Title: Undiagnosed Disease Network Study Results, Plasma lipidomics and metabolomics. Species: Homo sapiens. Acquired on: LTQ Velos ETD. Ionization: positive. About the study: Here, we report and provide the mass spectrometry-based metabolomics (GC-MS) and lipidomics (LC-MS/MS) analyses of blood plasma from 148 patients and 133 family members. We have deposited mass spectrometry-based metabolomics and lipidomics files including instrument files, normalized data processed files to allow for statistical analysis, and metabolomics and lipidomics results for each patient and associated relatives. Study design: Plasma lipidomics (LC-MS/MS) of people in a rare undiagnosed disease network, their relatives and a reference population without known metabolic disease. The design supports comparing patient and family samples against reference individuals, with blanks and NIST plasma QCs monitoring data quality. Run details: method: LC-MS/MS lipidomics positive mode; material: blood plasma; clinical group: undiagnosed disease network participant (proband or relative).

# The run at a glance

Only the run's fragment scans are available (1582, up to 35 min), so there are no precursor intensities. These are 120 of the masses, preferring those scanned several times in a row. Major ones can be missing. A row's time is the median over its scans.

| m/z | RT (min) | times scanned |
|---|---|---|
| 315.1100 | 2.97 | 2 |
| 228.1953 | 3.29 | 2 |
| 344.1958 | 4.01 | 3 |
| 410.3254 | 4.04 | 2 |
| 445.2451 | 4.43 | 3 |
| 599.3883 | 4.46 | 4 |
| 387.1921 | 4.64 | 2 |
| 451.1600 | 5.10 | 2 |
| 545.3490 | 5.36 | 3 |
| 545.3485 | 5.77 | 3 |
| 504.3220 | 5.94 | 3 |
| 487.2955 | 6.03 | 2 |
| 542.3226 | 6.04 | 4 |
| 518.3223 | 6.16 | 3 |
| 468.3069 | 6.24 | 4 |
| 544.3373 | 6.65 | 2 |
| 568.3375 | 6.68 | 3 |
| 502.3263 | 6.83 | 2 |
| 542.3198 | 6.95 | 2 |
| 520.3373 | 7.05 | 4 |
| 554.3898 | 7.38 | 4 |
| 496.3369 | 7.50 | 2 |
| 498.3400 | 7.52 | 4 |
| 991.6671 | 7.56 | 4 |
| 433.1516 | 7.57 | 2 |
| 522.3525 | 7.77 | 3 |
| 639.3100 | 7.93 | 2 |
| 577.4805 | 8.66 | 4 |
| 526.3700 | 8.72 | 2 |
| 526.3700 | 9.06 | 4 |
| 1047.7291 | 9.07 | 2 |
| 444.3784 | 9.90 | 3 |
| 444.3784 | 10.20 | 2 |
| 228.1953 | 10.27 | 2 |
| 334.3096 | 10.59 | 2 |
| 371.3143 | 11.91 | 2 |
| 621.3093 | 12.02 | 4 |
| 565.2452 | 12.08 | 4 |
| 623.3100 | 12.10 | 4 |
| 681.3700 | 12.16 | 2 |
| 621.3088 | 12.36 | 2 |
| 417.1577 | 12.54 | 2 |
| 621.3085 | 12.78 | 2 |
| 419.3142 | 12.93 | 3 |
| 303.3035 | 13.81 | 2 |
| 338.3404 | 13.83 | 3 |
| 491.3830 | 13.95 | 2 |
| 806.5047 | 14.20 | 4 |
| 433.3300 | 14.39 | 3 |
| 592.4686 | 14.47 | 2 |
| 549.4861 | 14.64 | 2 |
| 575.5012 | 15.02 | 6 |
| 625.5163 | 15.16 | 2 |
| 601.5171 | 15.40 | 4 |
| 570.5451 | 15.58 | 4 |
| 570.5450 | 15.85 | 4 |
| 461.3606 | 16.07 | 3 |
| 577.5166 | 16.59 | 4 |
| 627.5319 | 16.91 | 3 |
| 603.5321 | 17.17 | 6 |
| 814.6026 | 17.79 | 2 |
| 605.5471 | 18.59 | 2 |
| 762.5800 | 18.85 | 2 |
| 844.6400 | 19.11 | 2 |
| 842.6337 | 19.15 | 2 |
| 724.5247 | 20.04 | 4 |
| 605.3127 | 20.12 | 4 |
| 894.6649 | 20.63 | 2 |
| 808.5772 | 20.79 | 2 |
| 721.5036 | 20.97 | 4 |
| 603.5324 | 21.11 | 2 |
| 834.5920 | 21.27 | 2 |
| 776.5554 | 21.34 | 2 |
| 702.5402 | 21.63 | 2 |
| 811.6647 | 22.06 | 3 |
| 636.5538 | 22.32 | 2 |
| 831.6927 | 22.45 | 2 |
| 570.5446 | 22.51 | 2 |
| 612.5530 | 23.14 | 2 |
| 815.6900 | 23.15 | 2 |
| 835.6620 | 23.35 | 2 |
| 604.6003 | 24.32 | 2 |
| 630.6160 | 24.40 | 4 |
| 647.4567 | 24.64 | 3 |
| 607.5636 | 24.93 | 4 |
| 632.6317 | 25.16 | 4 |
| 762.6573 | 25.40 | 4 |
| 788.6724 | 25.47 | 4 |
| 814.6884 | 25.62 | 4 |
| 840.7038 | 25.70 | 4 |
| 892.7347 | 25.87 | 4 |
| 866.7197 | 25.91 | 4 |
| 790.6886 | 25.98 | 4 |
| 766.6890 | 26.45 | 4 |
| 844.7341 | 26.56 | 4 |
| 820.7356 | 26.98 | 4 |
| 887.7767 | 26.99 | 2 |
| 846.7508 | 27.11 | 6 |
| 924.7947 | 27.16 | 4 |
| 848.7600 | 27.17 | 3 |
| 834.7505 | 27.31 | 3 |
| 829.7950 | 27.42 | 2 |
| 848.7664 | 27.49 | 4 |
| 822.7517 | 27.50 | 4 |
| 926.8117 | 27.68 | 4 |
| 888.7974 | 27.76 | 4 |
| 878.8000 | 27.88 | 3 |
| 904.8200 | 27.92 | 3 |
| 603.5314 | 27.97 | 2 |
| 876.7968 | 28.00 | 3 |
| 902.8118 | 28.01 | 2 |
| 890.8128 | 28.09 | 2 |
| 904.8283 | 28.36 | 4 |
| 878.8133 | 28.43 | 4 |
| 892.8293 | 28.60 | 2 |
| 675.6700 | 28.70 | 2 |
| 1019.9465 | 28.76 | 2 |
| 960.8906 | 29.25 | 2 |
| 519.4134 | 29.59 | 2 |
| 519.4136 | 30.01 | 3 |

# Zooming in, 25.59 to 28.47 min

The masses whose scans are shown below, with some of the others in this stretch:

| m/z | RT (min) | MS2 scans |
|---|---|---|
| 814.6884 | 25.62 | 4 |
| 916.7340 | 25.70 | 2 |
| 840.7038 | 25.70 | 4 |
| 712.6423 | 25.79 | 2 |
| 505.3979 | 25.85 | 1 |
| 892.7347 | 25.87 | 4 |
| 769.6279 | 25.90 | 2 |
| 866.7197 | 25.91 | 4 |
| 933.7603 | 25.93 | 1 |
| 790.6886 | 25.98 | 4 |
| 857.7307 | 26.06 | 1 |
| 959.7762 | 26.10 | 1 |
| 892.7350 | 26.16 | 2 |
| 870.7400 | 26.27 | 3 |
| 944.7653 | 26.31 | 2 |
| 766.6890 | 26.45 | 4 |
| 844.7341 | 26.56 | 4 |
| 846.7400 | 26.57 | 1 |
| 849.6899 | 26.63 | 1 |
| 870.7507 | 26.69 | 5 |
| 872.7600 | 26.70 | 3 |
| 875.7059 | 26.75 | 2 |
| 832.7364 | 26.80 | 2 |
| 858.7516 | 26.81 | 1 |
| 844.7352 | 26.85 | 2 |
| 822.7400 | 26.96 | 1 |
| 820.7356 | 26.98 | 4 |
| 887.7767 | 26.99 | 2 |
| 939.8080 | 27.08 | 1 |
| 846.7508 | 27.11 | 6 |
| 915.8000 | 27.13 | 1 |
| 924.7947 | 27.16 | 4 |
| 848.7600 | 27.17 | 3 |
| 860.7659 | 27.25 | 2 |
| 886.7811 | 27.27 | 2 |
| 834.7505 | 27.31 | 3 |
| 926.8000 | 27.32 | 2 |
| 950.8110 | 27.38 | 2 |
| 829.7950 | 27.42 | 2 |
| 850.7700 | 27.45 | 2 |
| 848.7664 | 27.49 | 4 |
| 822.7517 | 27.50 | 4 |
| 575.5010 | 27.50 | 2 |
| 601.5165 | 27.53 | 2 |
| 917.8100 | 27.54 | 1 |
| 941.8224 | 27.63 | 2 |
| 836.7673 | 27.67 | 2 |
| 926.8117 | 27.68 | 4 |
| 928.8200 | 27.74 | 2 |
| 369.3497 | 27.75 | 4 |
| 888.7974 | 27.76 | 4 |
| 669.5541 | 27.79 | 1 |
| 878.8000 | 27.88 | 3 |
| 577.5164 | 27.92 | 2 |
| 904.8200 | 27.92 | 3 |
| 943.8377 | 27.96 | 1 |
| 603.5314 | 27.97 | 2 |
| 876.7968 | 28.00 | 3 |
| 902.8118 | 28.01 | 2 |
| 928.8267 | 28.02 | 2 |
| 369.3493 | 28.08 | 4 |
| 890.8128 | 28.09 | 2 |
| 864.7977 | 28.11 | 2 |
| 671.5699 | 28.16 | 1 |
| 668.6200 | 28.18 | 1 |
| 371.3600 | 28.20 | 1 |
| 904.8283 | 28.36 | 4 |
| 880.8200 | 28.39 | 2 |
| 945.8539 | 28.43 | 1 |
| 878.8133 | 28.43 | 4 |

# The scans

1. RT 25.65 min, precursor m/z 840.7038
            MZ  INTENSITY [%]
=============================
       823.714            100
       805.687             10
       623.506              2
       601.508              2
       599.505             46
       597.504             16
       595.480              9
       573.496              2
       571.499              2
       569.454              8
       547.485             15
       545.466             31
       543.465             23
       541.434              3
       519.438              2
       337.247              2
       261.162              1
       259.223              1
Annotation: Ion formula C53H94NO6+; adduct and structure open.

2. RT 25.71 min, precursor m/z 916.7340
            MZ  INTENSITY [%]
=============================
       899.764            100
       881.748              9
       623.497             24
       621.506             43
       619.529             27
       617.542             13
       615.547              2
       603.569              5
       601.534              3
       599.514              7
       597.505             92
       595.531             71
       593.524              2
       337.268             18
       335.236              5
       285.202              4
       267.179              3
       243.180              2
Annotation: Tentative composition C59H98NO6+. Estimated probability 0.80. Likely class: Glycerolipids.
Assigned peaks: 621.506 C38H69O6+; 619.529 C39H71O5+; 603.569 C40H75O3+; 597.505 C43H65O+; 595.531 C37H71O5+; 335.236 C24H31O+

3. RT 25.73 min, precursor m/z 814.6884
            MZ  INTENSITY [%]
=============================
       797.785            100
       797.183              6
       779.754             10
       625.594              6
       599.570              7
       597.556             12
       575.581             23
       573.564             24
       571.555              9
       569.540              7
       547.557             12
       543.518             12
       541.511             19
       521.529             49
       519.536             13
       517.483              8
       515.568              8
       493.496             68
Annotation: Tentative composition C51H92NO6+.

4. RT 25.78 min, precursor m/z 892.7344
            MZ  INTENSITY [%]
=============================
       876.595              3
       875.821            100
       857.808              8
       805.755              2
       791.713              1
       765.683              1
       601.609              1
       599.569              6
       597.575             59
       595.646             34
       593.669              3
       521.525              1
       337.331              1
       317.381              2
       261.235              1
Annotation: Tentative composition C57H98NO6+. Some main peaks are unassigned, so the spectrum may be mixed.

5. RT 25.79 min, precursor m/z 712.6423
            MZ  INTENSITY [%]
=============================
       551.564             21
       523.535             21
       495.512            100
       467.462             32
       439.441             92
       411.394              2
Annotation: Ion formula C43H86NO6+; adduct and structure open. This scan alone may not settle the call.

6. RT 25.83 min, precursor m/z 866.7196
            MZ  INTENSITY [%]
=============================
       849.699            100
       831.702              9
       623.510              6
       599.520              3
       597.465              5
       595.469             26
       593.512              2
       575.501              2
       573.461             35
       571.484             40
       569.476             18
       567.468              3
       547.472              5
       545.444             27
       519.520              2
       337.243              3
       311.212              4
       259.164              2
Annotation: Tentative composition C55H96NO6+. This scan alone may not settle the call. Estimated probability 0.76.
Assigned peaks: 849.699 C55H93O6+; 595.469 C39H63O4+; 569.476 C34H65O6+; 547.472 C35H63O4+; 545.444 C34H59NO4+•

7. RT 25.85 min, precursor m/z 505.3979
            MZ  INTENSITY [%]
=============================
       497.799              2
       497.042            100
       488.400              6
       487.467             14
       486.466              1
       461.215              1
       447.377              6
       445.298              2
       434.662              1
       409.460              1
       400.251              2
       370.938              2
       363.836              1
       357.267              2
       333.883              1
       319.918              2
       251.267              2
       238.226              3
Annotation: Tentative composition C30H53N2O4+. This scan alone may not settle the call. Some main peaks are unassigned, so the spectrum may be mixed.

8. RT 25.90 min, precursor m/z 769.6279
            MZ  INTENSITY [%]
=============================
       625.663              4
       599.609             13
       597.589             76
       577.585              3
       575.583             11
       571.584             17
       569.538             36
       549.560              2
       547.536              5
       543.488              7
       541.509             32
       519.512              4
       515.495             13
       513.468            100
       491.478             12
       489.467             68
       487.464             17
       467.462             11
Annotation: Likely formula C47H86O6 ([M+Na]+, ion C47H86NaO6+). Estimated probability 0.87. Likely class: Glycerolipids. This scan alone may not settle the call.
Assigned peaks: 599.609 C40H80NaO+; 513.468 C35H61O2+; 491.478 C31H64NaO2+; 489.467 C33H61O2+; 467.462 C34H59+

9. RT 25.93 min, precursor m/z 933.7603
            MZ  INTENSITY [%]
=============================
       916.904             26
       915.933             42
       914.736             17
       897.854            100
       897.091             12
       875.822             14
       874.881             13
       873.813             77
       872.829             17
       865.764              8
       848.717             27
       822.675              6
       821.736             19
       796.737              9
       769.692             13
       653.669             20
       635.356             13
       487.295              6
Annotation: Tentative composition C59H101N2O6+. This ion alone may not settle the call.

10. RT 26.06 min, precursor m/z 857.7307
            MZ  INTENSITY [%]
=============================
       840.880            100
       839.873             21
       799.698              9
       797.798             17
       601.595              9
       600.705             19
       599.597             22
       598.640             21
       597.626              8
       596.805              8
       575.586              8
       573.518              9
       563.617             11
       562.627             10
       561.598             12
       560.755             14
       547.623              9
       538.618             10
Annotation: Tentative composition C53H97N2O6+. This ion alone may not settle the call.

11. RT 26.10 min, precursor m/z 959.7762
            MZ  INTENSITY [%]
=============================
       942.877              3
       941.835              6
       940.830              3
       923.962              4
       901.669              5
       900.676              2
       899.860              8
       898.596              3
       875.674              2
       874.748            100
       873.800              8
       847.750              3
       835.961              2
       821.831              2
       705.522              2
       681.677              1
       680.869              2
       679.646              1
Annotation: Tentative composition C61H103N2O6+. This ion alone may not settle the call. Estimated probability 0.79.
Assigned peaks: 874.748 C57H98N2O4+•

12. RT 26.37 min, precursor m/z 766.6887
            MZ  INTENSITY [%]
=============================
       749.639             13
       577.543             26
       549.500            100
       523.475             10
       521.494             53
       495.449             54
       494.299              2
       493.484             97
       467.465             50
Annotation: Tentative composition C47H92NO6+.

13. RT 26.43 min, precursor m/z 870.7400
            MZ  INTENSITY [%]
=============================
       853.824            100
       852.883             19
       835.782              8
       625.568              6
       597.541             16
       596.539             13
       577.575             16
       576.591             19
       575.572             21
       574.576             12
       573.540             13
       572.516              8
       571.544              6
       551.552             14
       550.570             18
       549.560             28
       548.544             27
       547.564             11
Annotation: Tentative composition C55H98NO6+. The selected precursor is its M+2 isotope peak.

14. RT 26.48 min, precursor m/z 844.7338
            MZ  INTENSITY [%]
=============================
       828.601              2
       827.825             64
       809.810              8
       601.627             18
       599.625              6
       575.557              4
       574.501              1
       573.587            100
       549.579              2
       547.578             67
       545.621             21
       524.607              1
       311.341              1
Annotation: Ion formula C53H98NO6+; adduct and structure open. This scan alone may not settle the call.

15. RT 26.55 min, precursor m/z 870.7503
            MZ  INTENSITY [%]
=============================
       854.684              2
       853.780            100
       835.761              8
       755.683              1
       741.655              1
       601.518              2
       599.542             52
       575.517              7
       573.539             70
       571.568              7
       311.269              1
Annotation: Tentative composition C55H100NO6+. This scan alone may not settle the call. Some main peaks are unassigned, so the spectrum may be mixed.

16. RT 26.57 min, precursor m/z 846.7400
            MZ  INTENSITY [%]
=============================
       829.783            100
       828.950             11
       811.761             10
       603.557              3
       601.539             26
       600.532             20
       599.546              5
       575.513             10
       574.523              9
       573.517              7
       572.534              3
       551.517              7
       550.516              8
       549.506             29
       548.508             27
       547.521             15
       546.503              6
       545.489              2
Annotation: Tentative composition C53H98NO6+. The selected precursor is its M+2 isotope peak.

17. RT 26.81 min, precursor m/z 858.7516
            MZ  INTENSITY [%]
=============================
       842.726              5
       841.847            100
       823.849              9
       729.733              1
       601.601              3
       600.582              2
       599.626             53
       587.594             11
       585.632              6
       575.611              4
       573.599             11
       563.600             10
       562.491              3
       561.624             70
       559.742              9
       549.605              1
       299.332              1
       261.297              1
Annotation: Ion formula C54H100NO6+; adduct and structure open. This scan alone may not settle the call.

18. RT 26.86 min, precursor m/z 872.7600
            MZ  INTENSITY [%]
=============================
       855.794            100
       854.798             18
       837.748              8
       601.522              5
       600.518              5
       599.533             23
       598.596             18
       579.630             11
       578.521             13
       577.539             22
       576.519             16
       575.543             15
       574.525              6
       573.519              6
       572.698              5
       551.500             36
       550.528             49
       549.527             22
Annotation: Tentative composition C55H100NO6+. The selected precursor is its M+2 isotope peak.

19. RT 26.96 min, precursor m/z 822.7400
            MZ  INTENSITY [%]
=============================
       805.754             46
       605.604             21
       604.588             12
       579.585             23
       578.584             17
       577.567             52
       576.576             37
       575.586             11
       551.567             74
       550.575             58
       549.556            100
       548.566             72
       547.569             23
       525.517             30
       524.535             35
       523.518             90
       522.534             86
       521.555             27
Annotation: Tentative composition C51H98NO6+. The selected precursor is its M+2 isotope peak.

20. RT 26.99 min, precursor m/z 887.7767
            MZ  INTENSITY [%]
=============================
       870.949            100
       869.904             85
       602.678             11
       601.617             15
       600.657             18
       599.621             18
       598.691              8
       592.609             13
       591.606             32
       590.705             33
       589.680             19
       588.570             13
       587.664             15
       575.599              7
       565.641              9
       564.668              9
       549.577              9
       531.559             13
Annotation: Tentative composition C55H103N2O6+. This ion alone may not settle the call.

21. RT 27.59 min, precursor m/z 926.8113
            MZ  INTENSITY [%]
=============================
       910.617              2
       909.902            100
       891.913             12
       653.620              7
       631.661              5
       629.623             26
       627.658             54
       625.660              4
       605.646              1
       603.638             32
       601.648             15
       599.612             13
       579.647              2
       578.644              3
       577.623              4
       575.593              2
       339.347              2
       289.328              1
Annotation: Tentative composition C59H108NO6+. This scan alone may not settle the call.

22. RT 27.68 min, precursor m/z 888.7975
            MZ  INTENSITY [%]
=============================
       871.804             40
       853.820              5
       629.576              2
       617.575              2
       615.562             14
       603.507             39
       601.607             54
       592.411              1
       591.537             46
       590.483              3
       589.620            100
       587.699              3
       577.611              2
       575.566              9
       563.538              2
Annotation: Tentative composition C56H106NO6+.

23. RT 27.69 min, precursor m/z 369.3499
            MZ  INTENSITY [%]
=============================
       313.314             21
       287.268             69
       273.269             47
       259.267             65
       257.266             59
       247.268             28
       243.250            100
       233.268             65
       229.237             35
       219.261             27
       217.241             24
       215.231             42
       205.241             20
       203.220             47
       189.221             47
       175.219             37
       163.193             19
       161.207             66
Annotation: Ion formula C27H45+; adduct and structure open. This scan alone may not settle the call. Some main peaks are unassigned, so the spectrum may be mixed.

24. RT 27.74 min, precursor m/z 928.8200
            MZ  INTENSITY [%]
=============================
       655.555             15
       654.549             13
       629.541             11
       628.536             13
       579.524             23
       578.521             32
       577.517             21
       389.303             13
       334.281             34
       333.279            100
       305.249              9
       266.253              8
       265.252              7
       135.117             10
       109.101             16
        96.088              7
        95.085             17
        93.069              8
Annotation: Tentative composition C59H108NO6+.

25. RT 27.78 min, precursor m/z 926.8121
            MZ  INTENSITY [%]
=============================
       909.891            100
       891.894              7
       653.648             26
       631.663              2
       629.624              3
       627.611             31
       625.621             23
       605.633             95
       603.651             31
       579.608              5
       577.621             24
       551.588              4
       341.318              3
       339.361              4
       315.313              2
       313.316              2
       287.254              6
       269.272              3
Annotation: Tentative composition C59H108NO6+. This scan alone may not settle the call.

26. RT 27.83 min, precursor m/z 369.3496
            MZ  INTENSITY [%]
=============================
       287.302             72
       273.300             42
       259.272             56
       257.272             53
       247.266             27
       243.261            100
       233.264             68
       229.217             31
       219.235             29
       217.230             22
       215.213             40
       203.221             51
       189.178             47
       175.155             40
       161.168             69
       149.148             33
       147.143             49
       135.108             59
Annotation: Ion formula C27H45+; adduct and structure open. This scan alone may not settle the call. Some main peaks are unassigned, so the spectrum may be mixed.

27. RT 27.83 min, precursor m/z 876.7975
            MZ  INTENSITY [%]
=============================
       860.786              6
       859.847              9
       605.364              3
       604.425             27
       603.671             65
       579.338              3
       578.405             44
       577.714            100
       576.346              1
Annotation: Ion formula C55H106NO6+; adduct and structure open. This scan alone may not settle the call.

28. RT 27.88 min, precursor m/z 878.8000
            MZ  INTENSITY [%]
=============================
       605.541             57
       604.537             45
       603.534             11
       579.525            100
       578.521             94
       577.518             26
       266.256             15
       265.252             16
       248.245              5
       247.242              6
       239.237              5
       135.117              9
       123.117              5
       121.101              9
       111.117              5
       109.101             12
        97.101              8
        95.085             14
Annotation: Tentative composition C55H106NO6+. The selected precursor is its M+2 isotope peak.

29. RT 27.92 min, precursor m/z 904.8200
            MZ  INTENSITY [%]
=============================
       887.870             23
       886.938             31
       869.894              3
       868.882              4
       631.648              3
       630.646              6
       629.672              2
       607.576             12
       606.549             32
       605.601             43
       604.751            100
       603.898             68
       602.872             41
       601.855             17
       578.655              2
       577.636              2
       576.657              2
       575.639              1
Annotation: Tentative composition C57H108NO6+. The selected precursor is its M+2 isotope peak.

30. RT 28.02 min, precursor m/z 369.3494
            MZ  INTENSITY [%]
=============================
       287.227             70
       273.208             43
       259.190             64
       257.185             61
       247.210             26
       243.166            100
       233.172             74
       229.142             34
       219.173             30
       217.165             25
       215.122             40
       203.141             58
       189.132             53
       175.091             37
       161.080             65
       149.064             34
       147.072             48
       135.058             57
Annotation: Ion formula C27H45+; adduct and structure open. This scan alone may not settle the call. Some main peaks are unassigned, so the spectrum may be mixed.

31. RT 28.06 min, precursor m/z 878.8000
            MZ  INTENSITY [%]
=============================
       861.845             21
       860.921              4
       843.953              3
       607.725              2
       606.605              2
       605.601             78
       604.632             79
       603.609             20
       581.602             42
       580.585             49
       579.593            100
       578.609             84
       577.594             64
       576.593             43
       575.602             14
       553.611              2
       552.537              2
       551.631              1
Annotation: Tentative composition C55H106NO6+. The selected precursor is its M+2 isotope peak.

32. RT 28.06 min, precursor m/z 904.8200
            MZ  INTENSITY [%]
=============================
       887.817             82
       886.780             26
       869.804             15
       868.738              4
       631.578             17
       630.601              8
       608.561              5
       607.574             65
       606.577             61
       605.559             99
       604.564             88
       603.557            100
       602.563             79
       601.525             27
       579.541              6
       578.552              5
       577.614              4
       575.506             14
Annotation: Tentative composition C57H108NO6+. The selected precursor is its M+2 isotope peak.

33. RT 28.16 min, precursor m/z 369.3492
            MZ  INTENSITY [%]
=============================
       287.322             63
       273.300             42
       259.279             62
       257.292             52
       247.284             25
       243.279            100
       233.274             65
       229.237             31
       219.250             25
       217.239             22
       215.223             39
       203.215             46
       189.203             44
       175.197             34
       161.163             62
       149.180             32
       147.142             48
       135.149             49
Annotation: Ion formula C27H45+; adduct and structure open. This scan alone may not settle the call. Some main peaks are unassigned, so the spectrum may be mixed.

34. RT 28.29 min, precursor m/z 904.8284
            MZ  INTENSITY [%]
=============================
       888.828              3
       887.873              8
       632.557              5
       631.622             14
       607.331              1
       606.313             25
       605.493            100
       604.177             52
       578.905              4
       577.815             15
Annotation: Tentative composition C57H110NO6+. Some main peaks are unassigned, so the spectrum may be mixed.

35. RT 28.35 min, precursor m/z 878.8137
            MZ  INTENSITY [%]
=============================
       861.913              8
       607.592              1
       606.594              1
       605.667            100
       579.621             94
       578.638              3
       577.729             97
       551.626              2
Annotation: Tentative composition C55H108NO6+.

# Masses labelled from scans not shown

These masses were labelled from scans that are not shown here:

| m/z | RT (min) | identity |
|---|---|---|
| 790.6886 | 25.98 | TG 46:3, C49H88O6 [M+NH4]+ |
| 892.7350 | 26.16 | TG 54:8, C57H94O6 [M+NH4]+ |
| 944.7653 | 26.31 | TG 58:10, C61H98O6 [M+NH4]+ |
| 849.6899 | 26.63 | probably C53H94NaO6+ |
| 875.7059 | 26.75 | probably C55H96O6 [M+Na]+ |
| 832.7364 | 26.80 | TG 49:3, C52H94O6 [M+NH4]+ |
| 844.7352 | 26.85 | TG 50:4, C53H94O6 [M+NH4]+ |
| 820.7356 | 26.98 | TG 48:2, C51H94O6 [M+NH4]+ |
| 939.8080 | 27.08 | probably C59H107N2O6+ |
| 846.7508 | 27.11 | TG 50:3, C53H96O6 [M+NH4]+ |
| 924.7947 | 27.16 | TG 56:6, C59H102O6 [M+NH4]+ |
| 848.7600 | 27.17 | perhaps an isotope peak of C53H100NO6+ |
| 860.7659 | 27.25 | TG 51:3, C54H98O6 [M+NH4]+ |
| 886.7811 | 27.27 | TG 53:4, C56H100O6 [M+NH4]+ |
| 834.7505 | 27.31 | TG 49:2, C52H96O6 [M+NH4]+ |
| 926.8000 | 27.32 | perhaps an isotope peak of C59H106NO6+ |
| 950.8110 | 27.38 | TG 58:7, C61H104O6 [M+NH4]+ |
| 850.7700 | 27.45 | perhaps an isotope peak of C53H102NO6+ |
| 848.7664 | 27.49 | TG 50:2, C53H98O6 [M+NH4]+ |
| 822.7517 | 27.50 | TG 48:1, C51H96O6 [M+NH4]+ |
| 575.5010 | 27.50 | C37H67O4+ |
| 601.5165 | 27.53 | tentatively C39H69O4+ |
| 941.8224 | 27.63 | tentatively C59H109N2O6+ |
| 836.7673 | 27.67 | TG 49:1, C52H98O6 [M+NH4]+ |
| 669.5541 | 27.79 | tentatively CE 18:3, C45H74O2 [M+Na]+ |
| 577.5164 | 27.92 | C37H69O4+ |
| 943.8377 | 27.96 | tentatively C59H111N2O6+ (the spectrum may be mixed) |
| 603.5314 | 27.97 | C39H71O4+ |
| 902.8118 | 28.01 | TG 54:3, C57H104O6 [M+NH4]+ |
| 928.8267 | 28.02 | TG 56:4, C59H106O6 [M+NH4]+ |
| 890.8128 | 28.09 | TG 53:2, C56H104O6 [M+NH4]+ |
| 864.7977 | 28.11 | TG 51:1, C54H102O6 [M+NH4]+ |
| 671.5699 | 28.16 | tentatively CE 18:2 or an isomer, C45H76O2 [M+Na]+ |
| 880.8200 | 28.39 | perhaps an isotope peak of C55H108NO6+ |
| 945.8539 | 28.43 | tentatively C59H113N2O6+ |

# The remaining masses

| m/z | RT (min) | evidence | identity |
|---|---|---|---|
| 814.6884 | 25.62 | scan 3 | tentatively C51H92NO6+ |
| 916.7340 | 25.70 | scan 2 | tentatively C59H98NO6+ |
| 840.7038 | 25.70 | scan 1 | probably C53H94NO6+ |
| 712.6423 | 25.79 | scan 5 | probably C43H86NO6+ |
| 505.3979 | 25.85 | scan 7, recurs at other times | tentatively C30H53N2O4+ (the spectrum may be mixed) (perhaps background, or a peak's tail) |
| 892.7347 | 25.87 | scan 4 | tentatively C57H98NO6+ (the spectrum may be mixed) |
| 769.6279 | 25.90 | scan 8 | probably C47H86O6 [M+Na]+ |
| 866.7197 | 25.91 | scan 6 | tentatively C55H96NO6+ |
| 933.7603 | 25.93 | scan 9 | tentatively C59H101N2O6+ |
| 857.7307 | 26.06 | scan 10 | tentatively C53H97N2O6+ |
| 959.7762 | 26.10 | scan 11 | tentatively C61H103N2O6+ |
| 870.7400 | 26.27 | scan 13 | perhaps an isotope peak of C55H98NO6+ |
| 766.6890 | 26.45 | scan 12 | tentatively C47H92NO6+ |
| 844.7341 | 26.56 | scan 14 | probably C53H98NO6+ |
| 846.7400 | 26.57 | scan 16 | perhaps an isotope peak of C53H98NO6+ |
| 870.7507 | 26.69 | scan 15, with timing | probably [M+NH4]+ of the molecule that gives 875.7059 (C55H96O6) |
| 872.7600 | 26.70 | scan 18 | perhaps an isotope peak of C55H100NO6+ |
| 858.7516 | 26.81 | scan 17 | probably C54H100NO6+ |
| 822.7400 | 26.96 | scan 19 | perhaps an isotope peak of C51H98NO6+ |
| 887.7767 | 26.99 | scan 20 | tentatively C55H103N2O6+ |
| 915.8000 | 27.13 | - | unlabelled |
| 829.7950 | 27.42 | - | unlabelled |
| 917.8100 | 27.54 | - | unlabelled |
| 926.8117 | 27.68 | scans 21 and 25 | tentatively C59H108NO6+ |
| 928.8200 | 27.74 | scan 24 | perhaps an isotope peak of C59H108NO6+ |
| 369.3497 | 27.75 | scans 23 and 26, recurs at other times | probably C27H45+ (the spectrum may be mixed) (perhaps background, or a peak's tail) |
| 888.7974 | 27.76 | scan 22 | tentatively C56H106NO6+ |
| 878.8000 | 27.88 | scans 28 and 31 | perhaps an isotope peak of C55H106NO6+ |
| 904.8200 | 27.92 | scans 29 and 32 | perhaps an isotope peak of C57H108NO6+ |
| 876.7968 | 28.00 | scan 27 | probably C55H106NO6+ |
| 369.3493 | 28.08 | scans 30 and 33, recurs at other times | probably C27H45+ (the spectrum may be mixed) (perhaps background, or a peak's tail) |
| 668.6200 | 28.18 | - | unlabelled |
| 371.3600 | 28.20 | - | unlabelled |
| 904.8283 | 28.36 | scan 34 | tentatively C57H110NO6+ (the spectrum may be mixed) |
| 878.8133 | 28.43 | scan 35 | tentatively C55H108NO6+ |

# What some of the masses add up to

- At 26.75 min, 2 masses probably come from one molecule, C55H96O6: 875.7059 [M+Na]+ and 870.7507 [M+NH4]+.